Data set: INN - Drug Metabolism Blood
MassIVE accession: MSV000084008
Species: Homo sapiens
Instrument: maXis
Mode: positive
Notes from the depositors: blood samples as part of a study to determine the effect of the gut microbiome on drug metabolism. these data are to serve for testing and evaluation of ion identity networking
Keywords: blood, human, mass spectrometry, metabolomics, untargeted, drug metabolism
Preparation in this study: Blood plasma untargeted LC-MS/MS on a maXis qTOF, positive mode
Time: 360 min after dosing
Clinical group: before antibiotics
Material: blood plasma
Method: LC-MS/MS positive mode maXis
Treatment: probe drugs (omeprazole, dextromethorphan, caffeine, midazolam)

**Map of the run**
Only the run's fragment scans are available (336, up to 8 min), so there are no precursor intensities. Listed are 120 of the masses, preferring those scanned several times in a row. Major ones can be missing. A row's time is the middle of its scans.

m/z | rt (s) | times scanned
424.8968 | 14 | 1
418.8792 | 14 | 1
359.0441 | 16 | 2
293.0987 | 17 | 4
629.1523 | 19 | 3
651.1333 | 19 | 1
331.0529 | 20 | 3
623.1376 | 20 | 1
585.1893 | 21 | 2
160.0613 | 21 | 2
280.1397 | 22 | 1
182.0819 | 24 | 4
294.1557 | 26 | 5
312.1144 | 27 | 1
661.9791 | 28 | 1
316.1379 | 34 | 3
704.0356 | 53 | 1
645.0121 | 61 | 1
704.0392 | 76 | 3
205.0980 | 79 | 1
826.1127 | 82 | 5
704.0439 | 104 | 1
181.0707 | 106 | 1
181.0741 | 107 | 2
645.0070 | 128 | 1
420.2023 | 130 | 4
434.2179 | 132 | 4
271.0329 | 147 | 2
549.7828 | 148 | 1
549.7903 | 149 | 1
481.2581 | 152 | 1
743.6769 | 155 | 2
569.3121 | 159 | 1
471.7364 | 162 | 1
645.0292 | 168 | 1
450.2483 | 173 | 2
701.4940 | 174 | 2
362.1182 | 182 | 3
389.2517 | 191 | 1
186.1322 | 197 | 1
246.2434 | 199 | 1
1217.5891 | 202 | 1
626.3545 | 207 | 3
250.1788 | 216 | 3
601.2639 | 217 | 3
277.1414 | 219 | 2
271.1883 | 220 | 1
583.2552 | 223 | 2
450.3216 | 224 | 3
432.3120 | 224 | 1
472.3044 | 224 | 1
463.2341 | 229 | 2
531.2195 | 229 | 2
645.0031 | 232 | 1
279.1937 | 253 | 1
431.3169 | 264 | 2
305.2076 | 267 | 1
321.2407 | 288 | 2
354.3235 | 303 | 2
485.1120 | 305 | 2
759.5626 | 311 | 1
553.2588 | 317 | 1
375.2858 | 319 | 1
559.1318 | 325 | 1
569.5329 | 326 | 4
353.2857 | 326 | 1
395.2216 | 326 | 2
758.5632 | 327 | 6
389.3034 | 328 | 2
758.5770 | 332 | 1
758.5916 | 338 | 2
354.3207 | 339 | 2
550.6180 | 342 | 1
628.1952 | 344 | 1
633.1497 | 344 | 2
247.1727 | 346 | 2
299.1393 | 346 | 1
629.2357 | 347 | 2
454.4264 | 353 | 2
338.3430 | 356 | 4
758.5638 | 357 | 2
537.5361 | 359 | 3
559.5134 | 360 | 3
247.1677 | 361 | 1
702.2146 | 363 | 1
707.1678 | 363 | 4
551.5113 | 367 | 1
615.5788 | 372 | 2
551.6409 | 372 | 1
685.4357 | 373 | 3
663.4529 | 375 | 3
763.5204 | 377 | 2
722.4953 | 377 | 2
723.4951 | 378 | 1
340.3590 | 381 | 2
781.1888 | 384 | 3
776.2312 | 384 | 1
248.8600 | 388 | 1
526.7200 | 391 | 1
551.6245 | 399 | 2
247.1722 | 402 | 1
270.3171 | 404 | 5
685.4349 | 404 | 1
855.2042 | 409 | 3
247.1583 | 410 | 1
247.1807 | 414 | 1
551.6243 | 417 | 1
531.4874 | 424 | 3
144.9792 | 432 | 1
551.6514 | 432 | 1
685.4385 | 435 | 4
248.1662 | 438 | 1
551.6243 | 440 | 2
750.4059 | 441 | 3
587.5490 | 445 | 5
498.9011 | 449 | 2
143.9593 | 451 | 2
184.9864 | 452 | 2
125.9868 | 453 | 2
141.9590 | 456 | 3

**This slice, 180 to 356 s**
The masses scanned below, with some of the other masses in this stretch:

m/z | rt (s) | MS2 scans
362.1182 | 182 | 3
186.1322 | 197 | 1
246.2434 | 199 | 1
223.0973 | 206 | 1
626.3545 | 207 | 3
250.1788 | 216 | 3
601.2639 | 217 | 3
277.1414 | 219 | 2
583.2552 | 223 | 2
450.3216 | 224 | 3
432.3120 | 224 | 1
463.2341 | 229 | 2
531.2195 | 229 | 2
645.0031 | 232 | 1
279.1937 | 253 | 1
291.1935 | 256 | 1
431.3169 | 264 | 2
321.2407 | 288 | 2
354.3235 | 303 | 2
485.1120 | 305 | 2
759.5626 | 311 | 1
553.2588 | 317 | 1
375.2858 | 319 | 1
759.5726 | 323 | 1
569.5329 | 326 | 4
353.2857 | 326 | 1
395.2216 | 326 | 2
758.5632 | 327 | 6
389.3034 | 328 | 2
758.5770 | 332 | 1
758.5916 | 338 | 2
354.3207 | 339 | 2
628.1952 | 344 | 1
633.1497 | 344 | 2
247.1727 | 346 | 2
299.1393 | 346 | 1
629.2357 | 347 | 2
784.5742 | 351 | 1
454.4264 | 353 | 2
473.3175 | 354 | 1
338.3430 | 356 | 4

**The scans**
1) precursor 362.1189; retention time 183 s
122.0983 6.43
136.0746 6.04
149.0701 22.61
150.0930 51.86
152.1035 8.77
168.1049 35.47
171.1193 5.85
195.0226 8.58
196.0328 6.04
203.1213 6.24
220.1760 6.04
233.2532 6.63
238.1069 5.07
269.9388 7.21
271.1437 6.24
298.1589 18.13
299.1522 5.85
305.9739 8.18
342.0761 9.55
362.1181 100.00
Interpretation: Tentatively Omeprazole sulfone, COc1ccc2nc(S(=O)(=O)Cc3ncc(C)c(OC)c3C)[nH]c2c1 (C17H19N3O4S, [M+H]+).

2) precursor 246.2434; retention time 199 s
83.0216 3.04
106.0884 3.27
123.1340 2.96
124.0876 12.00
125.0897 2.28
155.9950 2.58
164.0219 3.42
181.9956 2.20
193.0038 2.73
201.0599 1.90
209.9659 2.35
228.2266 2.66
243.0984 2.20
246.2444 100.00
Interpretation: Tentative composition C14H32NO2+. A better scan would help confirm this.

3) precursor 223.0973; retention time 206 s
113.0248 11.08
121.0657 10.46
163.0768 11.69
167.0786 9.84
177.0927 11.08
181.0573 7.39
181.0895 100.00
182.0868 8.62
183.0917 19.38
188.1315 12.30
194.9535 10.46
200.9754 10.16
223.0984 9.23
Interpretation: Tentative composition C12H15O4+. Some main peaks are unassigned, so the spectrum may be mixed.

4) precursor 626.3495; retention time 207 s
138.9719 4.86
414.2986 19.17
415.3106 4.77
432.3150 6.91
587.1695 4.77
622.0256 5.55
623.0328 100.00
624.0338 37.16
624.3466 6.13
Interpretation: Tentative composition C32H52NO11+. A better scan would help confirm this. Some main peaks are unassigned, so the spectrum may be mixed.

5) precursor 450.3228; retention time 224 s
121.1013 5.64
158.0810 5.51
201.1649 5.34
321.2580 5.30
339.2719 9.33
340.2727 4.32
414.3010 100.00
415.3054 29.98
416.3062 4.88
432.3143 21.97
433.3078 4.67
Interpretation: C26H43NO5, [M+H]+: Glycoursodeoxycholic acid or an isomer (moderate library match). CC(CCC(=O)NCC(=O)O)C1CCC2C3C(O)CC4CC(O)CCC4(C)C3CCC12C The isomer Glycohyodeoxycholic acid (CC(CCC(=O)NCC(=O)O)C1CCC2C3CC(O)C4CC(O)CCC4(C)C3CCC12C) fits about as well.
Fragment ions: 121.1013: C9H13+; 158.0810: C7H12NO3+; 201.1649: C15H21+; 321.2580: C24H33+; 339.2719: C24H35O+; 414.3010: C26H40NO3+ (2 H2O lost); 432.3143: C26H42NO4+ (H2O lost)

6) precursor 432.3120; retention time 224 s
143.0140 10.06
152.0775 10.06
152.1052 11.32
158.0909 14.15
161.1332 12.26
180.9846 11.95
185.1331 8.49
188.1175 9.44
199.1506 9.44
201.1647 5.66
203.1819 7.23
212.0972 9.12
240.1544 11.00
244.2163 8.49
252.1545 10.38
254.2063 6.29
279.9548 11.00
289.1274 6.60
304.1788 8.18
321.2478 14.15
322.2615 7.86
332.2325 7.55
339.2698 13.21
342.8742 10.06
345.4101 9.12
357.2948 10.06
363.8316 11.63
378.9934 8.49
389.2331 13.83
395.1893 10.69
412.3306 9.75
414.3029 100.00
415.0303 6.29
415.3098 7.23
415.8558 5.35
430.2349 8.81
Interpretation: Comes out with scan 5, and the two masses fit one molecule, C26H43NO5, as [M+H]+ there and [M+H-H2O]+ here. So this ion is probably C26H42NO4+.
Fragment ions: 152.1052: C9H14NO+; 161.1332: C12H17+; 185.1331: C14H17+; 201.1647: C15H21+; 339.2698: C24H35O+ (C2H7NO3 lost); 414.3029: C26H40NO3+ (H2O lost)

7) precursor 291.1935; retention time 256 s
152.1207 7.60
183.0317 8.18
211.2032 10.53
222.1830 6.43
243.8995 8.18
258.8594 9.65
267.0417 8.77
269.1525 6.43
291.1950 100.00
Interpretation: Tentative composition C16H28NaO3+. Another ion of the same compound would help confirm this.

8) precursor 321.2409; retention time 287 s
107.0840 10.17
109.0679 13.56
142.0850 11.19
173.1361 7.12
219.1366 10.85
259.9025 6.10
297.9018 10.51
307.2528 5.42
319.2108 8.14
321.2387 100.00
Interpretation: Tentative composition C20H33O3+. A better scan would help confirm this.

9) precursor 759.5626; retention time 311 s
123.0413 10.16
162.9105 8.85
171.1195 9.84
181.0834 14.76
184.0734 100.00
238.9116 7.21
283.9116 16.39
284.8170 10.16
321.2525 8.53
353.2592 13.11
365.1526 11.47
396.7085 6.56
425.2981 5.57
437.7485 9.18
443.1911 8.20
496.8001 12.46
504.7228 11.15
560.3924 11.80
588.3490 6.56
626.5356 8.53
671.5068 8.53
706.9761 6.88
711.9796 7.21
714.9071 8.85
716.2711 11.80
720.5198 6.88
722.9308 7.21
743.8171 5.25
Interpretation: Tentative composition C41H80N2O8P+.
Fragment ions: 123.0413: C2H7N2O4+; 181.0834: C5H13N2O5+; 184.0734: C5H15NO4P+

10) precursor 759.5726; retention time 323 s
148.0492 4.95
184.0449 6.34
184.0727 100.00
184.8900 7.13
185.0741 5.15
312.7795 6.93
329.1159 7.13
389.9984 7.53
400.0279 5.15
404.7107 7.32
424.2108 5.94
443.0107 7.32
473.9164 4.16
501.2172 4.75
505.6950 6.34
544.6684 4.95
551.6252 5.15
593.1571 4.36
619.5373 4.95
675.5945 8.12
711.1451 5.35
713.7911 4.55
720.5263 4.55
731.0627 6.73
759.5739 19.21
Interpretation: Tentative composition C41H80N2O8P+.
Fragment ions: 184.0727: C5H15NO4P+; 424.2108: C18H35NO8P+; 759.5739: C41H80N2O8P+ precursor

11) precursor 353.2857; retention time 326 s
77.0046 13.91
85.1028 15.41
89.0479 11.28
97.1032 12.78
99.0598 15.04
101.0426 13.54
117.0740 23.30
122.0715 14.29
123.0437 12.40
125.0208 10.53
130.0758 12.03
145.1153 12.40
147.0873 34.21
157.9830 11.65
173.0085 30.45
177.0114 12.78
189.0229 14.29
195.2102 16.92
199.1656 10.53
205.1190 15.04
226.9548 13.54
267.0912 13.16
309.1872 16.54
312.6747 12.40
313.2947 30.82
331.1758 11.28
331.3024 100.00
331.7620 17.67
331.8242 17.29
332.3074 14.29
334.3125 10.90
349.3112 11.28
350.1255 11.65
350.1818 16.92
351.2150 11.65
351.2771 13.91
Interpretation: Low-mass fragments fit 85.1028 C6H13+. Formula: undetermined. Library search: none.

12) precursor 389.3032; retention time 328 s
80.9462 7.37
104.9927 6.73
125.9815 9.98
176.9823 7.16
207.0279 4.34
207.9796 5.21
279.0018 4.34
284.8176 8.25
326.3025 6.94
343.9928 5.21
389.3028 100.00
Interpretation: Tentative composition C25H41O3+. Another ion of the same compound would help confirm this.

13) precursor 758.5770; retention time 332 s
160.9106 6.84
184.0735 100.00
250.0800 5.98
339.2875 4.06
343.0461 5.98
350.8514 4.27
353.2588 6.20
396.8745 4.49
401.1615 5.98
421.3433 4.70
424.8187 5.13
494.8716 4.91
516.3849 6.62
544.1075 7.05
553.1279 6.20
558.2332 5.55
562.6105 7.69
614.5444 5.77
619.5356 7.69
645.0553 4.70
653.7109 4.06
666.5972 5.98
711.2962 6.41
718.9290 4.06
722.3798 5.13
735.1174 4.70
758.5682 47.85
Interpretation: Probably PC 34:2, C42H80NO8P, as [M+H]+. A better scan would help confirm this. (p = 0.84).
Fragment ions: 339.2875: C21H39O3+; 421.3433: C23H50O4P+; 758.5682: C42H81NO8P+ precursor

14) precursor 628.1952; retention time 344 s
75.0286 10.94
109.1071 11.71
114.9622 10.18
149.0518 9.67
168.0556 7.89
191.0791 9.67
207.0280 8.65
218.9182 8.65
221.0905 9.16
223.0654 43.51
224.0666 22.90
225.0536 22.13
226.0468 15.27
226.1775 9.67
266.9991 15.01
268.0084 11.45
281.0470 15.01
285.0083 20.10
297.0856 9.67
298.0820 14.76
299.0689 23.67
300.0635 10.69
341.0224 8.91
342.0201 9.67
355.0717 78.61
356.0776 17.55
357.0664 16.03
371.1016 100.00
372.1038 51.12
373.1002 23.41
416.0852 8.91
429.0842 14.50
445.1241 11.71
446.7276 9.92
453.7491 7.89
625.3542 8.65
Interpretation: Reads as siloxane background ion. (p = 0.95)

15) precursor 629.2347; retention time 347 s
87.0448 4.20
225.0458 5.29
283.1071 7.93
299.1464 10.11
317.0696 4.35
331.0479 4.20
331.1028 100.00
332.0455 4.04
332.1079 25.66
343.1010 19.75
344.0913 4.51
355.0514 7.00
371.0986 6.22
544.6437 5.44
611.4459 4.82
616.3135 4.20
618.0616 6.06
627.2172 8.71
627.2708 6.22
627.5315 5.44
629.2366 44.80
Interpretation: Formula candidates: C29H42O13P+, score 0.08. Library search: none.

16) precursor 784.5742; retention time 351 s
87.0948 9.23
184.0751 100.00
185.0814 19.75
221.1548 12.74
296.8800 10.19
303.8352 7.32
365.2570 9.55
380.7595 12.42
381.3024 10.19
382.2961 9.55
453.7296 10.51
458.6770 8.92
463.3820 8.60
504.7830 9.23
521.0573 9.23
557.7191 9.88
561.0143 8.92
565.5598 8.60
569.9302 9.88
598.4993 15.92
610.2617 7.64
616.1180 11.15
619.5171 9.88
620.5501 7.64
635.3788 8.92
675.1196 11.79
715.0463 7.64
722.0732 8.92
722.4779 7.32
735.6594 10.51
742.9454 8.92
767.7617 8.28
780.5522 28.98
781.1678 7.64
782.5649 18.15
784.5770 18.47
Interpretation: Tentative composition C44H83NO6PS+. A better scan would help confirm this.

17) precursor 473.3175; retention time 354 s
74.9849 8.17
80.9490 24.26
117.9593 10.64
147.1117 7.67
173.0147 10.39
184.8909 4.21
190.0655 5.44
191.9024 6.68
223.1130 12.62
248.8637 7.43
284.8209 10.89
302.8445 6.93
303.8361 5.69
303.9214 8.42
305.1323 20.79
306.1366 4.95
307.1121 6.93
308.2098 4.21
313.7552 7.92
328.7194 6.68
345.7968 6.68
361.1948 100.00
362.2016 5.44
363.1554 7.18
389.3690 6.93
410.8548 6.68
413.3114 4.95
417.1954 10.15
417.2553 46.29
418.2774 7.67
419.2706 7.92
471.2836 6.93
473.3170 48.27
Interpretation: Likely formula C29H45O3P ([M+H]+, ion C29H46O3P+). A better scan would help confirm this. (p = 0.87).
Fragment ions: 305.1323: C17H22O3P+ (C12H24 lost); 361.1948: C21H30O3P+ (C8H16 lost); 417.2553: C25H38O3P+ (C4H8 lost); 419.2706: C25H40O3P+ (C4H6 lost); 473.3170: C29H46O3P+ precursor
Possible structures for C29H45O3P [M+H]+ (probability): CC(C)(C)c1ccc(OP(C)(=O)Oc2ccc(C(C)(C)C)cc2C(C)(C)C)c(C(C)(C)C)c1: 22%; bis(2,4-ditert-butylphenyl) methyl phosphite, COP(Oc1ccc(C(C)(C)C)cc1C(C)(C)C)Oc1ccc(C(C)(C)C)cc1C(C)(C)C: 12%; Cc1cc(C(C)(C)C)c(OP(O)Oc2ccc(C(C)(C)C)cc2C(C)(C)C)c(C(C)(C)C)c1: 10%; none of these: 56%

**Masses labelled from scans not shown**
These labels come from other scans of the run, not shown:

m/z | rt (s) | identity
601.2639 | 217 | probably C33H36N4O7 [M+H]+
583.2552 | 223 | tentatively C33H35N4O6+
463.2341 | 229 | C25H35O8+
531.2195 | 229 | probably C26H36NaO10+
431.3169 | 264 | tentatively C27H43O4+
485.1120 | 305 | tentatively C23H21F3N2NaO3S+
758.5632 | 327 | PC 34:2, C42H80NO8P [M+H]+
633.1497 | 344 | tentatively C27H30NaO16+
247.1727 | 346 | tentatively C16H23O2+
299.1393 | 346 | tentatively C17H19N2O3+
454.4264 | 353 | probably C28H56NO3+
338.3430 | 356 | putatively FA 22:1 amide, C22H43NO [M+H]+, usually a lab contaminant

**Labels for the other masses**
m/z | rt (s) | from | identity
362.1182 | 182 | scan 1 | tentatively Omeprazole sulfone, C17H19N3O4S [M+H]+
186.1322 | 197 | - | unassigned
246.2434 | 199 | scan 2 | tentatively C14H32NO2+
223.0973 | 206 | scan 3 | tentatively C12H15O4+ (the spectrum may be mixed)
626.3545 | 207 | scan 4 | tentatively C32H52NO11+ (the spectrum may be mixed)
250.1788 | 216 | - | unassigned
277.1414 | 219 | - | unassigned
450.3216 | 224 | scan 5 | tentatively Glycoursodeoxycholic acid or an isomer, C26H43NO5 [M+H]+
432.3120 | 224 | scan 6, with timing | probably [M+H-H2O]+ of the molecule that gives 450.3216 (tentatively Glycoursodeoxycholic acid or an isomer)
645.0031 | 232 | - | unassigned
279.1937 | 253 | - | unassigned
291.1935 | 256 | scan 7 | tentatively C16H28NaO3+
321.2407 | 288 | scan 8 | tentatively C20H33O3+
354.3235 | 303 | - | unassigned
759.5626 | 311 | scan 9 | tentatively C41H80N2O8P+
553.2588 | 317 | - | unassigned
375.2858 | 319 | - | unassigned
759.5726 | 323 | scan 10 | tentatively C41H80N2O8P+
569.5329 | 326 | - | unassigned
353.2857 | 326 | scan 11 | unassigned
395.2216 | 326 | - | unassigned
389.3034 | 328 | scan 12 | tentatively C25H41O3+
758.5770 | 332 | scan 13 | likely PC 34:2, C42H80NO8P [M+H]+
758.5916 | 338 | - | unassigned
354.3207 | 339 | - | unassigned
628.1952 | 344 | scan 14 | probably a siloxane background ion
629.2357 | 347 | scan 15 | unassigned
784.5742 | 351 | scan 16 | tentatively C44H83NO6PS+
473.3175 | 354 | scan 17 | probably C29H45O3P [M+H]+

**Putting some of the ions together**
- At 224 s, 2 masses probably come from one molecule, tentatively Glycoursodeoxycholic acid or an isomer (C26H43NO5): 450.3216 [M+H]+ and 432.3120 [M+H-H2O]+.